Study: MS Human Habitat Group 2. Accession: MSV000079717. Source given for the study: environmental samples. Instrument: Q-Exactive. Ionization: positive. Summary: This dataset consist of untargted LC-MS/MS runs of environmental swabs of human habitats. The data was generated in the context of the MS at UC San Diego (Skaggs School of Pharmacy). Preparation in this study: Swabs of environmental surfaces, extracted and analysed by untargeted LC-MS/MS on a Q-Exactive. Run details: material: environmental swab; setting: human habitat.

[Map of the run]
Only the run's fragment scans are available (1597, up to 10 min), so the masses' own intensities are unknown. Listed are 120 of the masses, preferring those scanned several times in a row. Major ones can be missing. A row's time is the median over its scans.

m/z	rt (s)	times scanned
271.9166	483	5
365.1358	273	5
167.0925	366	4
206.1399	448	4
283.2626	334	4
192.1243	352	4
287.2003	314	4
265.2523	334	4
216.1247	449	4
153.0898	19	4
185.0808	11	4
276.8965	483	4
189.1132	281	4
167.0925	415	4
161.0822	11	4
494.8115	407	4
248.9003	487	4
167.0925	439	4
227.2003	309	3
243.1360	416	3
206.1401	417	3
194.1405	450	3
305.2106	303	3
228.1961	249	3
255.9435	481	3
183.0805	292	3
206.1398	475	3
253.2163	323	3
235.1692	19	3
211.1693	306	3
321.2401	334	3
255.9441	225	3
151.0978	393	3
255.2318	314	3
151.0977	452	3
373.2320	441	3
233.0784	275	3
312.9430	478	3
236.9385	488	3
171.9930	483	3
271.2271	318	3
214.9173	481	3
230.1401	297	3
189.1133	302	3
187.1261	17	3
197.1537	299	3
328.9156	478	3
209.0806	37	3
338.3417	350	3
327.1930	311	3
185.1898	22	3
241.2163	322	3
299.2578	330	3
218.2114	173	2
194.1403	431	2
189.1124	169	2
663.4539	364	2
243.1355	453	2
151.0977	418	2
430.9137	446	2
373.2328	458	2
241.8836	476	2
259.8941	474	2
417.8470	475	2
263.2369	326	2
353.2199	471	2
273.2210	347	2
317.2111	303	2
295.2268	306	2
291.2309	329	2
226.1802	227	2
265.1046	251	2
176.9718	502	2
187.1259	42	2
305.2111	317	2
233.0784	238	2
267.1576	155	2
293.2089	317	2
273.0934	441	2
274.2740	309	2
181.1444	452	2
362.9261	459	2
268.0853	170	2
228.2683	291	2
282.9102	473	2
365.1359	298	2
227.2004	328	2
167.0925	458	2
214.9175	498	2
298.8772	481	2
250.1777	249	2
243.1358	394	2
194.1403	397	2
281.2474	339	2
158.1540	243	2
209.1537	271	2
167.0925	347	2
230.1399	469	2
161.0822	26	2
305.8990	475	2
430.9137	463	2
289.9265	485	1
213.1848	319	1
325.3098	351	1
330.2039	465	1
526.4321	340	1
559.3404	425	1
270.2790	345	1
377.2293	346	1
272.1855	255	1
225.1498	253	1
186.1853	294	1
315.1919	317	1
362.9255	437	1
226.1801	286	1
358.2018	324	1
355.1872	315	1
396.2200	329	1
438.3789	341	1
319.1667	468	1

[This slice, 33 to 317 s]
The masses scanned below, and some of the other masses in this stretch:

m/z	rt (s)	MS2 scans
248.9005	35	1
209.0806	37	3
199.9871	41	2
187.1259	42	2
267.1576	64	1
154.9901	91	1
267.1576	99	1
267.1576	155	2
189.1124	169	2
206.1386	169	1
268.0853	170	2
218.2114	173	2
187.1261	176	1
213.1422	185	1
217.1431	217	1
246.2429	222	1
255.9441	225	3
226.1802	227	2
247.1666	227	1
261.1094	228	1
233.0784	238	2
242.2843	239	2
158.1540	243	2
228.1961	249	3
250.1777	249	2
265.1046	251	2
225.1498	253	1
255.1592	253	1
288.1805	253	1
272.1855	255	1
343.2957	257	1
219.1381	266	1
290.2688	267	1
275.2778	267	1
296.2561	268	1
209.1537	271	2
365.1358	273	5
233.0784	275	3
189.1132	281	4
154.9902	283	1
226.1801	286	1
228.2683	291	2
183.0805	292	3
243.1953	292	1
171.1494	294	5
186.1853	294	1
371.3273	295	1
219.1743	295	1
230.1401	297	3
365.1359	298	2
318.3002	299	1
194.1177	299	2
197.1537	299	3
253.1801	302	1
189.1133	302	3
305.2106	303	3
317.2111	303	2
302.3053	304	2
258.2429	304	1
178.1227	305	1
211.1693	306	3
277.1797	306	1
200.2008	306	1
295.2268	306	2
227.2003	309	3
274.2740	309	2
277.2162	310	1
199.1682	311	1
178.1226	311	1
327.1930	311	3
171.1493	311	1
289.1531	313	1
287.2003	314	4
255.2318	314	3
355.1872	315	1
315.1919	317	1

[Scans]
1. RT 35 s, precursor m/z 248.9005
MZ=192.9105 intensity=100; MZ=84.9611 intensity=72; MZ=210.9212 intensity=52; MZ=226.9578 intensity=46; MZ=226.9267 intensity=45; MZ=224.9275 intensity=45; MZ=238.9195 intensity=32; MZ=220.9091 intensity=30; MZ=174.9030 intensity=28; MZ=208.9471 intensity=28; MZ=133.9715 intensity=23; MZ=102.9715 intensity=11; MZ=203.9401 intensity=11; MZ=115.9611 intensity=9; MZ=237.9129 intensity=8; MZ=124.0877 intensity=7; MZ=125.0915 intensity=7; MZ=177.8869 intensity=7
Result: Reads as inorganic or metal-containing ion. Confidence 0.80.

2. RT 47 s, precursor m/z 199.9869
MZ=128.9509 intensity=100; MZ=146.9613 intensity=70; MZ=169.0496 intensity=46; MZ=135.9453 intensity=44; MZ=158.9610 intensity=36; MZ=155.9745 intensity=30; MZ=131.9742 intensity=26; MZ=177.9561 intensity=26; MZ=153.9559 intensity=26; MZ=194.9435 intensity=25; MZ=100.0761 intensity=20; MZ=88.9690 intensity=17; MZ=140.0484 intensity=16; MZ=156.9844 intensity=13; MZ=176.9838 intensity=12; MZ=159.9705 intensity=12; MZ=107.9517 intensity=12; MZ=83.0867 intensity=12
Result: Reads as inorganic or metal-containing ion. Confidence 0.80.

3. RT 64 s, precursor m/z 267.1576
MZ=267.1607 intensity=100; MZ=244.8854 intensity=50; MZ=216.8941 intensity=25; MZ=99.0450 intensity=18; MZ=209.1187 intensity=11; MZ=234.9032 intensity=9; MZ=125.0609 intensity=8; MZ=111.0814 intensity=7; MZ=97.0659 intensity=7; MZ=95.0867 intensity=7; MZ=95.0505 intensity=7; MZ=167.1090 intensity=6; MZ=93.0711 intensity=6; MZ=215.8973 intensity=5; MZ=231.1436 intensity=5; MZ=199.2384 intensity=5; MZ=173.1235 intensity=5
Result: Best ion formula, uncertain: C15H23O4+. The call may need more than this one scan.

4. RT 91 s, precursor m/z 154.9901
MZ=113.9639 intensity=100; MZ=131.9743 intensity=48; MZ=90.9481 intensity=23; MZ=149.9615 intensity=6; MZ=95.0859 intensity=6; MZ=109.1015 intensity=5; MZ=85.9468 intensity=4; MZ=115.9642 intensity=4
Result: Reads as inorganic or metal-containing ion. Confidence 0.80.

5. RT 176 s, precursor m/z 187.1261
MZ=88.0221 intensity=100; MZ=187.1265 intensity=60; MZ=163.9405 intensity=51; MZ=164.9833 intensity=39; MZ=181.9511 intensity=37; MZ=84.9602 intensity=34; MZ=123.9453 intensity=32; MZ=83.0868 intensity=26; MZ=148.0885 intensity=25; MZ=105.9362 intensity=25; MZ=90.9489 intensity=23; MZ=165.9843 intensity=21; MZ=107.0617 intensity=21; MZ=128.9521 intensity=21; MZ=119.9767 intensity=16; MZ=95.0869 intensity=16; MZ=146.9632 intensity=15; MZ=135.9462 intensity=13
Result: Best ion formula, uncertain: C9H19N2S+. The call may need more than this one scan. Some main peaks are unassigned, so the spectrum may be mixed.

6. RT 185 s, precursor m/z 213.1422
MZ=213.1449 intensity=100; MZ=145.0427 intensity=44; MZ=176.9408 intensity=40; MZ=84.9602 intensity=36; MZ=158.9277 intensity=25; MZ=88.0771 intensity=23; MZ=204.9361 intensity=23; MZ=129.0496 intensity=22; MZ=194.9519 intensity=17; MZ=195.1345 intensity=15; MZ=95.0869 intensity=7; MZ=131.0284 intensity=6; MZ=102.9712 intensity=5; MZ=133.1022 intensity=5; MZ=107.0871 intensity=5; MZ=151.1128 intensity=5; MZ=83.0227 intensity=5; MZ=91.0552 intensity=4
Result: No annotation.

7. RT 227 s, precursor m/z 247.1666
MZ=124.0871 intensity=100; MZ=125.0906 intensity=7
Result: Ion formula C12H19N6+; adduct and structure open. Confidence 0.97.
Assigned peaks:
  124.0871 = C6H10N3+

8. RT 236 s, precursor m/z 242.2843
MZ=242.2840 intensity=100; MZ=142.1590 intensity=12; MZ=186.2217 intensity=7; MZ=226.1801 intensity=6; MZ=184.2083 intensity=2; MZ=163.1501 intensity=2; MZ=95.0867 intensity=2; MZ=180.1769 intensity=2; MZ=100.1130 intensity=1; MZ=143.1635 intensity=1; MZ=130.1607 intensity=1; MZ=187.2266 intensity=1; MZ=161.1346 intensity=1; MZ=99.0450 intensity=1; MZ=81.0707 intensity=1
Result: Best structure, with high confidence: Tetrabutylammonium, CCCC[N+](CCCC)(CCCC)CCCC (C16H36N, [M]+). Confidence 0.96. Class: Organonitrogen compounds.
Chance of each structure for C16H36N [M]+:
  Tetrabutylammonium, CCCC[N+](CCCC)(CCCC)CCCC: 0.96
  other: 0.04
Assigned peaks:
  100.1130 = C6H14N+
  142.1590 = C9H20N+
  186.2217 = C12H28N+
  242.2840 = C16H36N+ (precursor)

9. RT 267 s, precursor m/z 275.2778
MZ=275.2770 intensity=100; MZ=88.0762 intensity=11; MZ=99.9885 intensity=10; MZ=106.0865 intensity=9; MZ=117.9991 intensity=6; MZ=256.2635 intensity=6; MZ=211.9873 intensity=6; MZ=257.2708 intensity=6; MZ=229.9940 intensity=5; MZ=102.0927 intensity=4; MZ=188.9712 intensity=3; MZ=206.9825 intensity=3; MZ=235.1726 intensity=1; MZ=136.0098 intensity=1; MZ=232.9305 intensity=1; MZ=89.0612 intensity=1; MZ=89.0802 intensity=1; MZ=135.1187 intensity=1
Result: Not annotated.

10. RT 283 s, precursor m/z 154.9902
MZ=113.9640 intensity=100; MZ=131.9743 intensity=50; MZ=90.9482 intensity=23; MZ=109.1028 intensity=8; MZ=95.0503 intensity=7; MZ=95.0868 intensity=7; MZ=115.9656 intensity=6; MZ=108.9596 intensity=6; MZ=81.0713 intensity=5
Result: Reads as iron adduct ion (FeC4H7N2O+). Confidence 0.92.

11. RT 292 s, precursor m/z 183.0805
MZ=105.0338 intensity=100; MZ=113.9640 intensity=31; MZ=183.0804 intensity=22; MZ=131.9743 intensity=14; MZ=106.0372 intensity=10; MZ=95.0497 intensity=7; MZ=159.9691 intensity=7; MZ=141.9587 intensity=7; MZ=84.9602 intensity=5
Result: Best structure, with high confidence: Benzophenone, O=C(c1ccccc1)c1ccccc1 (C13H10O, [M+H]+). Confidence 0.96. Class: Benzene and substituted derivatives.
Chance of each structure for C13H10O [M+H]+:
  Benzophenone, O=C(c1ccccc1)c1ccccc1: 0.96
  other: 0.04
Assigned peaks:
  95.0497 = C6H7O+
  105.0338 = C7H5O+ benzoyl
  183.0804 = C13H11O+ (precursor)

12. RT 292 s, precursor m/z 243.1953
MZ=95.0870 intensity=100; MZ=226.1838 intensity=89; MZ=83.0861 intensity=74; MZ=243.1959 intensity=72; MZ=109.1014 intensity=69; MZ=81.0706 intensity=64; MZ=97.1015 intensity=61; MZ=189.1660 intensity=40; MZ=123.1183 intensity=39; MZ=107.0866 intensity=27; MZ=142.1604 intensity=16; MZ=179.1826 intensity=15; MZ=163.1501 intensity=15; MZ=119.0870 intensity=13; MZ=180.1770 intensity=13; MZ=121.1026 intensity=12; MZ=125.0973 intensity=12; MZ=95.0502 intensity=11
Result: C14H27O3+; most likely C14H26O3 as [M+H]+. No structure assigned.

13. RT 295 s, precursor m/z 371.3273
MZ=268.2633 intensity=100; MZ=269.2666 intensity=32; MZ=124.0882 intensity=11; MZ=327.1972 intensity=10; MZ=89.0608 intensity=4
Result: Ion formula C21H43N2O3+; adduct and structure open. Confidence 0.99.
Assigned peaks:
  268.2633 = C17H34NO+

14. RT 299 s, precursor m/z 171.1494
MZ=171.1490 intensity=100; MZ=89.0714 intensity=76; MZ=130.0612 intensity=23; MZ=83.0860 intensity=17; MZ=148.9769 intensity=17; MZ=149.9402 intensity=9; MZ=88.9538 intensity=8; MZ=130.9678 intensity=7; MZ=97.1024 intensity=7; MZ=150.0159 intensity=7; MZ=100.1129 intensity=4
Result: C9H19N2O+; most likely C9H18N2O as [M+H]+. No structure assigned. Confidence 0.93.
Chance of each structure for C9H18N2O [M+H]+:
  1-Cyclohexyl-3-ethylurea, CCNC(=O)NC1CCCCC1: 0.13
  other: 0.87
Assigned peaks:
  83.0860 = C6H11+
  89.0714 = C3H9N2O+
  97.1024 = C7H13+
  100.1129 = C6H14N+
  171.1490 = C9H19N2O+ (precursor)

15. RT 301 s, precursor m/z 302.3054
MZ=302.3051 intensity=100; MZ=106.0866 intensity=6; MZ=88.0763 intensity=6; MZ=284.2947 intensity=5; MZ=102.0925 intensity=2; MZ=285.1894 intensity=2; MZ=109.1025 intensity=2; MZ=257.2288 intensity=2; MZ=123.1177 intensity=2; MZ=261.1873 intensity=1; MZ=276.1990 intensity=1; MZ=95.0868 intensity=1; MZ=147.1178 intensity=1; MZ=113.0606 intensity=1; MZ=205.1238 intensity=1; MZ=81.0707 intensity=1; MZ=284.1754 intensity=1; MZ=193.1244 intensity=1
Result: Ion formula C18H40NO2+; adduct and structure open. Confidence 1.00. Class: Fatty Acyls.
Assigned peaks:
  81.0707 = C6H9+
  95.0868 = C7H11+
  109.1025 = C8H13+
  123.1177 = C9H15+
  284.2947 = C18H38NO+
  302.3051 = C18H40NO2+ (precursor)

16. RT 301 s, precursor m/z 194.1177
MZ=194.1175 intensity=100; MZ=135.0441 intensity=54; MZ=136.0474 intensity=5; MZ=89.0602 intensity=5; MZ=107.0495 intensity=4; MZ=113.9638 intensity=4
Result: Ion formula C11H16NO2+; adduct and structure open. Confidence 0.99.
Assigned peaks:
  107.0495 = C7H7O+
  135.0441 = C8H7O2+
  194.1175 = C11H16NO2+ (precursor)

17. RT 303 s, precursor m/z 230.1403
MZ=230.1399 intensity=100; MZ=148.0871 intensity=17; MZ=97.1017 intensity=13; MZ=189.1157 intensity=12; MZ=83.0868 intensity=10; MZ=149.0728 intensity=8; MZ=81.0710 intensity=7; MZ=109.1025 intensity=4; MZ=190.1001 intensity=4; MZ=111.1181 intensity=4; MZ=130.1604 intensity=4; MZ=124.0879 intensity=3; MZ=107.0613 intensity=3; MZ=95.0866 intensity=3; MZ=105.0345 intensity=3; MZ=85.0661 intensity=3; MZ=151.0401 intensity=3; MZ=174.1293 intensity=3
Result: Ion formula C12H16N5+; adduct and structure open. Another ion of the same compound would help confirm this. Confidence 0.94.
Assigned peaks:
  81.0710 = C6H9+
  83.0868 = C6H11+
  95.0866 = C7H11+
  97.1017 = C7H13+
  107.0613 = C6H7N2+
  109.1025 = C8H13+
  124.0879 = C6H10N3+
  148.0871 = C8H10N3+
  230.1399 = C12H16N5+ (precursor)

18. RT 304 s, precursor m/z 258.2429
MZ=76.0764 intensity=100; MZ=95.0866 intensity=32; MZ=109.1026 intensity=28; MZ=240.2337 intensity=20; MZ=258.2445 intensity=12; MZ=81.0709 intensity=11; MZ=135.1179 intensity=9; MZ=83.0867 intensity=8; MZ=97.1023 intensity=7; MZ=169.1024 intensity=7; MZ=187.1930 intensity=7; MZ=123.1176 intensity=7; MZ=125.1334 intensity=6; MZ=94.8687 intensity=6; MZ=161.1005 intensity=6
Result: Formula C15H31NO2, ion [M+H]+. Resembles Lauric isopropanolamide (CCCCCCCCCCCC(=O)NCC(C)O) but not peak for peak; possibly an isomer. The spectrum does not place double bonds or branches. Belongs to Lipids and lipid-like molecules > Fatty Acyls.
Assigned peaks:
  76.0764 = C3H10NO+
  81.0709 = C6H9+
  83.0867 = C6H11+
  95.0866 = C7H11+
  97.1023 = C7H13+
  109.1026 = C8H13+
  123.1176 = C9H15+
  240.2337 = C15H30NO+
  258.2445 = C15H32NO2+ (precursor)

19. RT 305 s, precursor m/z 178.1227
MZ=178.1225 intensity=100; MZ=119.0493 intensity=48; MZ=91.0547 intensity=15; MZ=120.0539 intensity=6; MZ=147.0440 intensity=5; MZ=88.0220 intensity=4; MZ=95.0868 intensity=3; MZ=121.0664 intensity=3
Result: Ion formula C11H16NO+; adduct and structure open. Confidence 1.00.
Assigned peaks:
  91.0547 = C7H7+
  95.0868 = C7H11+
  119.0493 = C8H7O+
  178.1225 = C11H16NO+ (precursor)

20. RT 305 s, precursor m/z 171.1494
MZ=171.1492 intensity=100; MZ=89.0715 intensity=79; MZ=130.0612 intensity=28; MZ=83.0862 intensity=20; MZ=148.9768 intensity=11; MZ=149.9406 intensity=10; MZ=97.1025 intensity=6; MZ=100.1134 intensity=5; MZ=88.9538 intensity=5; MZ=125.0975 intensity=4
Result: C9H19N2O+; most likely C9H18N2O as [M+H]+. No structure assigned. Confidence 0.92.
Chance of each structure for C9H18N2O [M+H]+:
  1-Cyclohexyl-3-ethylurea, CCNC(=O)NC1CCCCC1: 0.13
  other: 0.87
Assigned peaks:
  83.0862 = C6H11+
  89.0715 = C3H9N2O+
  97.1025 = C7H13+
  100.1134 = C6H14N+
  125.0975 = C8H13O+
  171.1492 = C9H19N2O+ (precursor)

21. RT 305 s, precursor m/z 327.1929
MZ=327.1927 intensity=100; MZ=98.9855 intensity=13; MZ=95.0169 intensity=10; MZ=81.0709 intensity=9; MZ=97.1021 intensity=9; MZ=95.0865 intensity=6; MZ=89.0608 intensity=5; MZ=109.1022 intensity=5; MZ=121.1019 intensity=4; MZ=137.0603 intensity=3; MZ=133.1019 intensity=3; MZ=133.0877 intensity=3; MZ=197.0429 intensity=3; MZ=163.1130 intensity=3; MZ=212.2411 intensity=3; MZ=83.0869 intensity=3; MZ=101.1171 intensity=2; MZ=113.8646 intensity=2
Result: Ion formula C19H28NaO3+; adduct and structure open. Another ion of the same compound would help confirm this. Confidence 0.96.
Assigned peaks:
  81.0709 = C6H9+
  95.0865 = C7H11+
  97.1021 = C7H13+
  109.1022 = C8H13+
  121.1019 = C9H13+
  133.1019 = C10H13+
  137.0603 = C8H9O2+
  163.1130 = C11H15O+
  327.1927 = C19H28NaO3+ (precursor)

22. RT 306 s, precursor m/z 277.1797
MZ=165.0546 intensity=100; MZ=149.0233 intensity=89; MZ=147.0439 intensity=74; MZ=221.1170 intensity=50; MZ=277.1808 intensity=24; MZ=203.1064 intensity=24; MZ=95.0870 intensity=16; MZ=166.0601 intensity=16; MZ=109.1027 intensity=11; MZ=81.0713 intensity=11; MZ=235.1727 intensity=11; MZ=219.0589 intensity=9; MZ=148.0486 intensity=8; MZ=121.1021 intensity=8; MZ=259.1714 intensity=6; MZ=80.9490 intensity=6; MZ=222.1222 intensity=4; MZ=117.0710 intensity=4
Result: C17H25O3+; most likely C17H24O3 as [M+H]+. No structure assigned. Confidence 0.97. Class: Cinnamic acids and derivatives.
Chance of each structure for C17H24O3 [M+H]+:
  3,5-Di-tert-butyl-4-hydroxycinnamic acid, (E)-, CC(C)(C)c1cc(C=CC(=O)O)cc(C(C)(C)C)c1O: 0.48
  butyl 3-(4-butoxyphenyl)prop-2-enoate, CCCCOC(=O)C=Cc1ccc(OCCCC)cc1: 0.03
  other: 0.49
Assigned peaks:
  117.0710 = C9H9+
  121.1021 = C9H13+
  147.0439 = C9H7O2+
  149.0233 = C8H5O3+
  165.0546 = C9H9O3+
  259.1714 = C17H23O2+
  277.1808 = C17H25O3+ (precursor)

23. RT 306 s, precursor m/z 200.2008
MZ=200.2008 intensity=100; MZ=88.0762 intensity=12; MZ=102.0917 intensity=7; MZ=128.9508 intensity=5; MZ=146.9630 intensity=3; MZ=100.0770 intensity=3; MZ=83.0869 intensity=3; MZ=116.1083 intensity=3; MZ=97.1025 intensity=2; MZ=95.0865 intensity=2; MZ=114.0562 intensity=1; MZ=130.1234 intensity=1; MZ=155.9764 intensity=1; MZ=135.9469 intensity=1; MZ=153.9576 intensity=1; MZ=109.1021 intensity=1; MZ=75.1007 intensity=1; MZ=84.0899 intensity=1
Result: C12H26NO+; most likely C12H25NO as [M+H]+. No structure assigned. Confidence 0.98.
Assigned peaks:
  88.0762 = C4H10NO+
  95.0865 = C7H11+
  97.1025 = C7H13+
  100.0770 = C5H10NO+
  102.0917 = C5H12NO+
  109.1021 = C8H13+
  116.1083 = C6H14NO+
  130.1234 = C7H16NO+
  200.2008 = C12H26NO+ (precursor)

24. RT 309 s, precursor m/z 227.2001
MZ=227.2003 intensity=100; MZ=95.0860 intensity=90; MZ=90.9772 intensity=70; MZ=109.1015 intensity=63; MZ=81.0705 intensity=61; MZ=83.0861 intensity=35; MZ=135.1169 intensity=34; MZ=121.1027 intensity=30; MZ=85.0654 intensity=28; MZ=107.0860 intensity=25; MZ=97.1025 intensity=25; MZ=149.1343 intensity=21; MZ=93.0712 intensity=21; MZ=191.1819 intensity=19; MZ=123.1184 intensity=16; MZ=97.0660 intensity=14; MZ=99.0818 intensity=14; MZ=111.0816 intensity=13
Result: C14H27O2+; most likely C14H26O2 as [M+H]+. No structure assigned. Confidence 0.98.
Assigned peaks:
  81.0705 = C6H9+
  83.0861 = C6H11+
  85.0654 = C5H9O+
  93.0712 = C7H9+
  95.0860 = C7H11+
  97.0660 = C6H9O+
  97.1025 = C7H13+
  99.0818 = C6H11O+
  107.0860 = C8H11+
  109.1015 = C8H13+
  111.0816 = C7H11O+
  227.2003 = C14H27O2+ (precursor)

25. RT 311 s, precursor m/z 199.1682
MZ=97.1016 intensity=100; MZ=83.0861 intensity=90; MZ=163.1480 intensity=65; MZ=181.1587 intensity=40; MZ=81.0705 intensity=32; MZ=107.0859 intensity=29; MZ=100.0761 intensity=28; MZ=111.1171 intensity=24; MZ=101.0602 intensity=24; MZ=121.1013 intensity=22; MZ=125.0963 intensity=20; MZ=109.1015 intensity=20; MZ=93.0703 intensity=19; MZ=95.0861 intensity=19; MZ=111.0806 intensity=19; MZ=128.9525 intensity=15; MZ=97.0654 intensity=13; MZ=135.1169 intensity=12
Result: C12H23O2+; most likely C12H22O2 as [M+H]+. No structure assigned. Confidence 0.81.
Assigned peaks:
  81.0705 = C6H9+
  83.0861 = C6H11+
  93.0703 = C7H9+
  95.0861 = C7H11+
  97.0654 = C6H9O+
  97.1016 = C7H13+
  101.0602 = C5H9O2+
  107.0859 = C8H11+
  109.1015 = C8H13+
  111.0806 = C7H11O+
  111.1171 = C8H15+
  121.1013 = C9H13+
  125.0963 = C8H13O+
  135.1169 = C10H15+
  163.1480 = C12H19+
  181.1587 = C12H21O+

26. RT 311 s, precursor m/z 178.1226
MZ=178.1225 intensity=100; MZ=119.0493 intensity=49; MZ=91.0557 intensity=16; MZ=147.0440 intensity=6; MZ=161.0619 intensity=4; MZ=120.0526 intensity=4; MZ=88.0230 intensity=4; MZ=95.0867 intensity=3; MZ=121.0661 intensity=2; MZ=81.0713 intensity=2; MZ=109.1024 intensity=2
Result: Ion formula C11H16NO+; adduct and structure open. Confidence 1.00.
Assigned peaks:
  95.0867 = C7H11+
  109.1024 = C8H13+
  119.0493 = C8H7O+
  121.0661 = C8H9O+
  178.1225 = C11H16NO+ (precursor)

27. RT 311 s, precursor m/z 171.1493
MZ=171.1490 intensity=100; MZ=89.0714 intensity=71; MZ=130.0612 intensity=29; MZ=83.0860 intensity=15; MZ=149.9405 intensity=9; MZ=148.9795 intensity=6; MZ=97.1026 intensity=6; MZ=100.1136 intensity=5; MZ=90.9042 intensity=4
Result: C9H19N2O+; most likely C9H18N2O as [M+H]+. No structure assigned. Confidence 0.91.
Chance of each structure for C9H18N2O [M+H]+:
  1-Cyclohexyl-3-ethylurea, CCNC(=O)NC1CCCCC1: 0.13
  other: 0.87
Assigned peaks:
  83.0860 = C6H11+
  89.0714 = C3H9N2O+
  171.1490 = C9H19N2O+ (precursor)

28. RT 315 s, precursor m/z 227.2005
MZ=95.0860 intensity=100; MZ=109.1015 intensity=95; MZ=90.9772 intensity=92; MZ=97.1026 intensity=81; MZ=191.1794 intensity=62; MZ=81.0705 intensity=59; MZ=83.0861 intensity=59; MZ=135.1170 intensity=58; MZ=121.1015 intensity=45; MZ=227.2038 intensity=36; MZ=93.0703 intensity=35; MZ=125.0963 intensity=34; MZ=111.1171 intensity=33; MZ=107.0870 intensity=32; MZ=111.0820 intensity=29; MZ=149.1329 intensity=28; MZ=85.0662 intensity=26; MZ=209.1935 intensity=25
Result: C14H27O2+; most likely C14H26O2 as [M+H]+. No structure assigned. Confidence 0.98.
Assigned peaks:
  81.0705 = C6H9+
  83.0861 = C6H11+
  93.0703 = C7H9+
  95.0860 = C7H11+
  109.1015 = C8H13+
  111.1171 = C8H15+
  121.1015 = C9H13+
  125.0963 = C8H13O+
  149.1329 = C11H17+
  191.1794 = C14H23+
  227.2038 = C14H27O2+ (precursor)

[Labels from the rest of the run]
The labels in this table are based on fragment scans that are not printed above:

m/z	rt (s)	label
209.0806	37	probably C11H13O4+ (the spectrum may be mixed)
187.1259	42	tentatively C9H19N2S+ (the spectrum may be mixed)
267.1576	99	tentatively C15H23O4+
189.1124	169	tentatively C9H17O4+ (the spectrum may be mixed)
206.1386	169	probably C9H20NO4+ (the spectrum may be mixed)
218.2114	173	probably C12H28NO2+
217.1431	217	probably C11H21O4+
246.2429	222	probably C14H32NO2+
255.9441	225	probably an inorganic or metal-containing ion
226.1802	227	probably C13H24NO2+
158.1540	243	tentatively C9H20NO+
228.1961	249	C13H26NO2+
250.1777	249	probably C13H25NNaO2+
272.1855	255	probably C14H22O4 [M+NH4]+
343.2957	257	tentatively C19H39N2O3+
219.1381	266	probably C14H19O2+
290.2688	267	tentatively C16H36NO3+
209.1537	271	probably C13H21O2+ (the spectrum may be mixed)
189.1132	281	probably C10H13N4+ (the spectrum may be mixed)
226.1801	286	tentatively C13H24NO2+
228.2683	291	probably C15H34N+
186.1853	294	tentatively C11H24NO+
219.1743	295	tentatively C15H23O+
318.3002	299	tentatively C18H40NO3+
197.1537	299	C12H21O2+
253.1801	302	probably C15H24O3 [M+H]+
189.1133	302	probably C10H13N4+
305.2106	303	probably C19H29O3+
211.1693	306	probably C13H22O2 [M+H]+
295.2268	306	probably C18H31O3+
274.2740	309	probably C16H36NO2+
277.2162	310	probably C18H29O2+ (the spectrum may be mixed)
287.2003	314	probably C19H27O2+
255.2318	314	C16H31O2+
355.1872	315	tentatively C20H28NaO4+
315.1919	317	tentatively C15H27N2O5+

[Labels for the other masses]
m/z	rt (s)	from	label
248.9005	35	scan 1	probably an inorganic or metal-containing ion
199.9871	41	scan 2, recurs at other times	probably an inorganic or metal-containing ion (perhaps background, or a peak's tail)
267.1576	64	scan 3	tentatively C15H23O4+
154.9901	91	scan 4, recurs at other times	probably an inorganic or metal-containing ion (perhaps background, or a peak's tail)
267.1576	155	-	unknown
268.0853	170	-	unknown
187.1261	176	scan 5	tentatively C9H19N2S+ (the spectrum may be mixed)
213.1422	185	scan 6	unknown
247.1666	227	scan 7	C12H19N6+
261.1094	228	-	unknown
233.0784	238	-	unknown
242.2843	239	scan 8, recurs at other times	Tetrabutylammonium, C16H36N [M]+, usually a lab contaminant (perhaps background, or a peak's tail)
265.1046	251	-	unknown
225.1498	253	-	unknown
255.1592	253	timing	probably [M+H]+ of the molecule that gives 272.1855 (C14H22O4)
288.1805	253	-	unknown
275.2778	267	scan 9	unknown
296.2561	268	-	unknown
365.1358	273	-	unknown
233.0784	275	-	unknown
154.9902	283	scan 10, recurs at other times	probably an iron adduct ion (perhaps background, or a peak's tail)
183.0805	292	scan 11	Benzophenone, C13H10O [M+H]+, usually a lab contaminant
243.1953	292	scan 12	probably C14H26O3 [M+H]+
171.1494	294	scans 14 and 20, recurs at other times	probably C9H18N2O [M+H]+ (perhaps background, or a peak's tail)
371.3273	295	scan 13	C21H43N2O3+
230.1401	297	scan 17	probably C12H16N5+
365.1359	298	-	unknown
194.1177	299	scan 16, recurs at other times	C11H16NO2+ (perhaps background, or a peak's tail)
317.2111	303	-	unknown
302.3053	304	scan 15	C18H40NO2+
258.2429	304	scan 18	tentatively Lauric isopropanolamide or an isomer, C15H31NO2 [M+H]+
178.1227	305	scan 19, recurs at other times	C11H16NO+ (perhaps background, or a peak's tail)
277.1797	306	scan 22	probably C17H24O3 [M+H]+
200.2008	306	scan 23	probably C12H25NO [M+H]+
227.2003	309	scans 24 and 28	probably C14H26O2 [M+H]+
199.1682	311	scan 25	probably C12H22O2 [M+H]+
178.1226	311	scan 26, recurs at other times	C11H16NO+ (perhaps background, or a peak's tail)
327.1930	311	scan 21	probably C19H28NaO3+
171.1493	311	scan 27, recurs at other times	probably C9H18N2O [M+H]+ (perhaps background, or a peak's tail)
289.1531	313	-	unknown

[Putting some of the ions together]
- At 255 s, 2 masses probably come from one molecule, C14H22O4: 272.1855 [M+NH4]+ and 255.1592 [M+H]+.